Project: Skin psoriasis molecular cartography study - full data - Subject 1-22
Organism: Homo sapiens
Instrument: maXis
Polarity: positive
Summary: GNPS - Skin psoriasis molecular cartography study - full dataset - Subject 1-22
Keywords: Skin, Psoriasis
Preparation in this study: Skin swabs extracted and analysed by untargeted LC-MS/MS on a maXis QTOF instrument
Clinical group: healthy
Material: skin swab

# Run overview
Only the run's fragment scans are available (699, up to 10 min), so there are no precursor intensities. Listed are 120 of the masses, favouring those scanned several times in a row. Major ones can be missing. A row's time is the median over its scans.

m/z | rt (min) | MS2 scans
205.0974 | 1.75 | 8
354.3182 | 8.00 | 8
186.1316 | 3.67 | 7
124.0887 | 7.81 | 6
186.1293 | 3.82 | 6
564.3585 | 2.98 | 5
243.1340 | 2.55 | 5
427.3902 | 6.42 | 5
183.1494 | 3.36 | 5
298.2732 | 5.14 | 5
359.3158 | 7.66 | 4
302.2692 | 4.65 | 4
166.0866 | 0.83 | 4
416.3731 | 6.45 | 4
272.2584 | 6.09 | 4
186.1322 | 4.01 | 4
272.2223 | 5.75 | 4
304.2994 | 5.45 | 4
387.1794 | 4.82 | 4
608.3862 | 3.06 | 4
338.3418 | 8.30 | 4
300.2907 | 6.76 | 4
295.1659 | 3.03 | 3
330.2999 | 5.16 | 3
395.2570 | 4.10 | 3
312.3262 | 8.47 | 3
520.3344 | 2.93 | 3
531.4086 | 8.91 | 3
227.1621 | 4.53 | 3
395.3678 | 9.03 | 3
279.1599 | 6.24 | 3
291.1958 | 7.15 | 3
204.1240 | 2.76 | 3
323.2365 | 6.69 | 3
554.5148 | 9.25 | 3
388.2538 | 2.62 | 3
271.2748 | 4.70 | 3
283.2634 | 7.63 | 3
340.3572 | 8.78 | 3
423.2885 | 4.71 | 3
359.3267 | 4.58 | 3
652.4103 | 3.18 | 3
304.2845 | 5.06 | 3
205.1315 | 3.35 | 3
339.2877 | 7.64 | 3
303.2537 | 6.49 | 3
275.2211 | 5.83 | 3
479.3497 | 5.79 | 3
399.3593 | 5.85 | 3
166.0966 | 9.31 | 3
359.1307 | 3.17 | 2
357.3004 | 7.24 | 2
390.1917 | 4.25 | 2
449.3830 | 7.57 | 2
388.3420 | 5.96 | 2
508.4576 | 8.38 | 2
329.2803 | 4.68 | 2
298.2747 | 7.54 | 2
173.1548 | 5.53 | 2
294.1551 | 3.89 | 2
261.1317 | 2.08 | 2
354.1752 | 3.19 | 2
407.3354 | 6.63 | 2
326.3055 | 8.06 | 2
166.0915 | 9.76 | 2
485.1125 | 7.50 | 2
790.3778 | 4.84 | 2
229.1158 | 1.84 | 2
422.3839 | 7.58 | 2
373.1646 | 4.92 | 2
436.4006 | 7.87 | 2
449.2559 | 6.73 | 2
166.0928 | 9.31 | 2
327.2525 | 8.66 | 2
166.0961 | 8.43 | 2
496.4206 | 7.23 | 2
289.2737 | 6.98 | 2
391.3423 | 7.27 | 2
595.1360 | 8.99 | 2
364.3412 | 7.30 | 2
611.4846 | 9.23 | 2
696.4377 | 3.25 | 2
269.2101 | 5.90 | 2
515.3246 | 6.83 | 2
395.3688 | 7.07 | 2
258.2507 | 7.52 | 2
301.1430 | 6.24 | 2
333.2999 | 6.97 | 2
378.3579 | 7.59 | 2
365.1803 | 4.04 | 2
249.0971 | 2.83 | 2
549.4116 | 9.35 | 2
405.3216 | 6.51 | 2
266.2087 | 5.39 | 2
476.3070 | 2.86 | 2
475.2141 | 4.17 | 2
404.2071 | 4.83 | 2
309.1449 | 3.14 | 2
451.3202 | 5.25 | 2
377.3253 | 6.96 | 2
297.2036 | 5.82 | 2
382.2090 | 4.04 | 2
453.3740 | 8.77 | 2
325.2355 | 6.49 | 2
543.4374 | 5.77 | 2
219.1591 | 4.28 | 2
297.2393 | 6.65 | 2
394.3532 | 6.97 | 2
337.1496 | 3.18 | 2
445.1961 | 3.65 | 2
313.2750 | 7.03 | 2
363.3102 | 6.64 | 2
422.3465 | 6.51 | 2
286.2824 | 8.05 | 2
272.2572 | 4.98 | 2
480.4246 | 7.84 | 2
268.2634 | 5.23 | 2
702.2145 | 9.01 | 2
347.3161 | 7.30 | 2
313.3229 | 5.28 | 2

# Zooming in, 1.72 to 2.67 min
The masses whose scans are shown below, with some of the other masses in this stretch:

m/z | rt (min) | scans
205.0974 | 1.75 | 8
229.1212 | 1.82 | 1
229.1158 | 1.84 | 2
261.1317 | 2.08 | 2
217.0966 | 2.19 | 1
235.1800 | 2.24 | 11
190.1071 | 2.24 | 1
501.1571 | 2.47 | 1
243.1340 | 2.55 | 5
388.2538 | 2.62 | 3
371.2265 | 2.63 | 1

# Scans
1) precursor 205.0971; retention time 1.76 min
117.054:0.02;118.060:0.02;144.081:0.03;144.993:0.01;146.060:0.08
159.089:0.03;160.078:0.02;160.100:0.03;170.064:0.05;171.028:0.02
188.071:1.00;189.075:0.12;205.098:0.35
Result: [M+H]+ of C11H12N2O2, probably Tryptophan, NC(Cc1c[nH]c2ccccc12)C(=O)O. Confidence 0.82. Class: Indoles and derivatives.
Candidates for C11H12N2O2 [M+H]+, with the chance of each: Tryptophan, NC(Cc1c[nH]c2ccccc12)C(=O)O 0.82; other 0.18
Peak assignments: 146.060 C9H8NO+ (C2H5NO lost); 188.071 C11H10NO2+ (NH3 lost); 205.098 C11H13N2O2+ (precursor)

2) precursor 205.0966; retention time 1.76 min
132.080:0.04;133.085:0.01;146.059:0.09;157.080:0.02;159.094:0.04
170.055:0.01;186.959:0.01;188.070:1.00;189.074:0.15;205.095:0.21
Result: [M+H]+ of C11H12N2O2, probably Tryptophan, NC(Cc1c[nH]c2ccccc12)C(=O)O. Confidence 0.82. Class: Indoles and derivatives.
Candidates for C11H12N2O2 [M+H]+, with the chance of each: Tryptophan, NC(Cc1c[nH]c2ccccc12)C(=O)O 0.82; other 0.18
Peak assignments: 132.080 C9H10N+ (*Cc1c[nH]c2ccccc12); 146.059 C9H8NO+ (C2H5NO lost); 188.070 C11H10NO2+ (NH3 lost); 205.095 C11H13N2O2+ (precursor)

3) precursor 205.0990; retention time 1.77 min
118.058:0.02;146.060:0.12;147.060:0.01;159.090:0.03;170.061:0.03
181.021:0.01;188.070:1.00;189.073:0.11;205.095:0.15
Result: Ion C11H13N2O2+, likely [M+H]+ of C11H12N2O2; structure open. Confidence 0.85.
Candidates for C11H12N2O2 [M+H]+, with the chance of each: 2-(1H-indol-3-ylmethylamino)acetic acid, O=C(O)CNCc1c[nH]c2ccccc12 0.20; Tryptophan, NC(Cc1c[nH]c2ccccc12)C(=O)O 0.04; other 0.76
Peak assignments: 146.060 C9H8NO+ (C2H5NO lost); 188.070 C11H10NO2+ (NH3 lost); 205.095 C11H13N2O2+ (precursor)

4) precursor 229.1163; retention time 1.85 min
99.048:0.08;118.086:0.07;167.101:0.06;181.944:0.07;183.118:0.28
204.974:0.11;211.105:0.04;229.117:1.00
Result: Composition C10H17N2O4+; not identified further. A better scan would help confirm this.

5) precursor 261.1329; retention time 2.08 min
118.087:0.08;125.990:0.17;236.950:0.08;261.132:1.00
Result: Best ion formula, uncertain: C10H22NaO6+. This ion alone may not settle the call.

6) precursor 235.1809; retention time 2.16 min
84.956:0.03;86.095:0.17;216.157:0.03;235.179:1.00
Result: Ion C14H23N2O+, likely [M+H]+ of C14H22N2O; structure open. Confidence 0.77.
Peak assignments: 86.095 C5H12N+; 235.179 C14H23N2O+ (precursor)

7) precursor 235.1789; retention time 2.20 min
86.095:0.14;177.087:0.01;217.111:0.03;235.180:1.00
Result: Ion C14H23N2O+, likely [M+H]+ of C14H22N2O; structure open. Confidence 0.82.
Peak assignments: 86.095 C5H12N+; 235.180 C14H23N2O+ (precursor)

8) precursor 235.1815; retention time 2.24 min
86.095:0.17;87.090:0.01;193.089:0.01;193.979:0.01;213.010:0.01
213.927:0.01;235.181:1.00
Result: Best ion formula, uncertain: C14H23N2O+. Confidence 0.65.
Peak assignments: 86.095 C5H12N+; 235.181 C14H23N2O+ (precursor)

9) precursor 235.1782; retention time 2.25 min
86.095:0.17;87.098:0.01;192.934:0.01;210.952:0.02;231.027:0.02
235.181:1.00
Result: Ion C14H23N2O+, likely [M+H]+ of C14H22N2O; structure open. A better scan would help confirm this. Confidence 0.87.
Peak assignments: 86.095 C5H12N+; 235.181 C14H23N2O+ (precursor)

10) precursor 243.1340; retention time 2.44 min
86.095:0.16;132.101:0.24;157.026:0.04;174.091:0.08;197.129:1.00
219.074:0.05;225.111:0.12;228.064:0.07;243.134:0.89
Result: Tentatively Pyroglutamylleucine, CC(C)CC(NC(=O)C1CCC(=O)N1)C(=O)O or a related isomer (C11H18N2O4, [M+H]+). Confidence 0.51. Class: Carboxylic acids and derivatives.
Candidates for C11H18N2O4 [M+H]+, with the chance of each: Pyroglutamylleucine, CC(C)CC(NC(=O)C1CCC(=O)N1)C(=O)O 0.43; PyroglutamylIsoleucine, CCC(C)C(NC(=O)C1CCC(=O)N1)C(=O)O 0.09; other 0.48
Peak assignments: 132.101 C6H14NO2+; 197.129 C10H17N2O2+ (CH2O2 lost); 243.134 C11H19N2O4+ (precursor)

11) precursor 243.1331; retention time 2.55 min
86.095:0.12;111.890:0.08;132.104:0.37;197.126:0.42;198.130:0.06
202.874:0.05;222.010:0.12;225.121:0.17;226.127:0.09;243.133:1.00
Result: Composition C11H19N2O4+; not identified further. A better scan would help confirm this.

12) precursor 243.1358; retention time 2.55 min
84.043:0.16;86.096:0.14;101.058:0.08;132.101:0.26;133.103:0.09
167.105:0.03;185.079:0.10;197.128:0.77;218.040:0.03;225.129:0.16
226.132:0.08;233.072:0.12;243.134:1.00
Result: Ion C11H19N2O4+, likely [M+H]+ of C11H18N2O4; structure open. A better scan would help confirm this. Confidence 0.77.
Candidates for C11H18N2O4 [M+H]+, with the chance of each: Pyroglutamylleucine, CC(C)CC(NC(=O)C1CCC(=O)N1)C(=O)O 0.31; PyroglutamylIsoleucine, CCC(C)C(NC(=O)C1CCC(=O)N1)C(=O)O 0.08; 2-[(5-oxopyrrolidine-2-carbonyl)amino]hexanoic acid, CCCCC(NC(=O)C1CCC(=O)N1)C(=O)O 0.04; other 0.57
Peak assignments: 86.096 C5H12N+; 132.101 C6H14NO2+; 197.128 C10H17N2O2+ (CH2O2 lost); 243.134 C11H19N2O4+ (precursor)

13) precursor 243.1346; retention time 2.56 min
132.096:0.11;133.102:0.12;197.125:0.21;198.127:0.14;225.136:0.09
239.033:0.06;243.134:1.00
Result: Composition C11H19N2O4+; not identified further. A better scan would help confirm this.

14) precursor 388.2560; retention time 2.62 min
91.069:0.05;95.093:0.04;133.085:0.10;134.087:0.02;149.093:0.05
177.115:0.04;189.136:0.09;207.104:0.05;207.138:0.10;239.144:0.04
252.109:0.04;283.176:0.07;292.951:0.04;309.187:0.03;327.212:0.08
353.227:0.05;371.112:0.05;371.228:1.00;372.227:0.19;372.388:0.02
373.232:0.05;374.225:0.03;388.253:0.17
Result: [M+NH4]+ of C16H34O9, probably Octaethylene glycol, OCCOCCOCCOCCOCCOCCOCCOCCO. A better scan would help confirm this. Confidence 0.80.
Candidates for C16H34O9 [M+NH4]+, with the chance of each: Octaethylene glycol, OCCOCCOCCOCCOCCOCCOCCOCCO 0.80; other 0.20
Peak assignments: 133.085 C6H13O3+ (*CCOCCOCCO); 207.138 C13H19O2+; 283.176 C12H27O7+ (*OCCOCCOCCOCCOCCOCCO); 371.228 C16H35O9+ (NH3 lost); 388.253 C16H38NO9+ (precursor)

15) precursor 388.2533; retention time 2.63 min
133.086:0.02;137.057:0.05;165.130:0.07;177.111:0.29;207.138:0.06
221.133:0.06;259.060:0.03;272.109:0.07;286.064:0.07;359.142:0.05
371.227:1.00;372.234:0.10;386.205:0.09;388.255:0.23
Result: [M+NH4]+ of C16H34O9, probably Octaethylene glycol, OCCOCCOCCOCCOCCOCCOCCOCCO. Confidence 0.85. Class: Organooxygen compounds.
Candidates for C16H34O9 [M+NH4]+, with the chance of each: Octaethylene glycol, OCCOCCOCCOCCOCCOCCOCCOCCO 0.85; other 0.15
Peak assignments: 177.111 C8H17O4+ (*CCOCCOCCOCCO); 207.138 C13H19O2+; 371.227 C16H35O9+ (NH3 lost); 388.255 C16H38NO9+ (precursor)

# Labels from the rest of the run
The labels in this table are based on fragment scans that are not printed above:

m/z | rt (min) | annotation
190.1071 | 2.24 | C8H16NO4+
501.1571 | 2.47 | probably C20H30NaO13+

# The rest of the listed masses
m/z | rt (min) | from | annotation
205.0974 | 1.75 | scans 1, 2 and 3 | likely Tryptophan, C11H12N2O2 [M+H]+
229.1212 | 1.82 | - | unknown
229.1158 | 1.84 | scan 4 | probably C10H17N2O4+
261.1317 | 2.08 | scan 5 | tentatively C10H22NaO6+
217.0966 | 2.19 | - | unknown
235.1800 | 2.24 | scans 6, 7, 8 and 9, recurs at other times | probably C14H22N2O [M+H]+ (perhaps background, or a peak's tail)
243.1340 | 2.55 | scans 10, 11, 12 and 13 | tentatively Pyroglutamylleucine or an isomer, C11H18N2O4 [M+H]+
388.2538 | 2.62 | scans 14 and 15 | likely Octaethylene glycol, C16H34O9 [M+NH4]+, usually a lab contaminant
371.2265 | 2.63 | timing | probably [M+H]+ of the molecule that gives 388.2538 (likely Octaethylene glycol), usually a lab contaminant

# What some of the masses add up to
- At 2.62 min, 2 masses probably come from one molecule, likely Octaethylene glycol (C16H34O9), usually a lab contaminant: 388.2538 [M+NH4]+ and 371.2265 [M+H]+.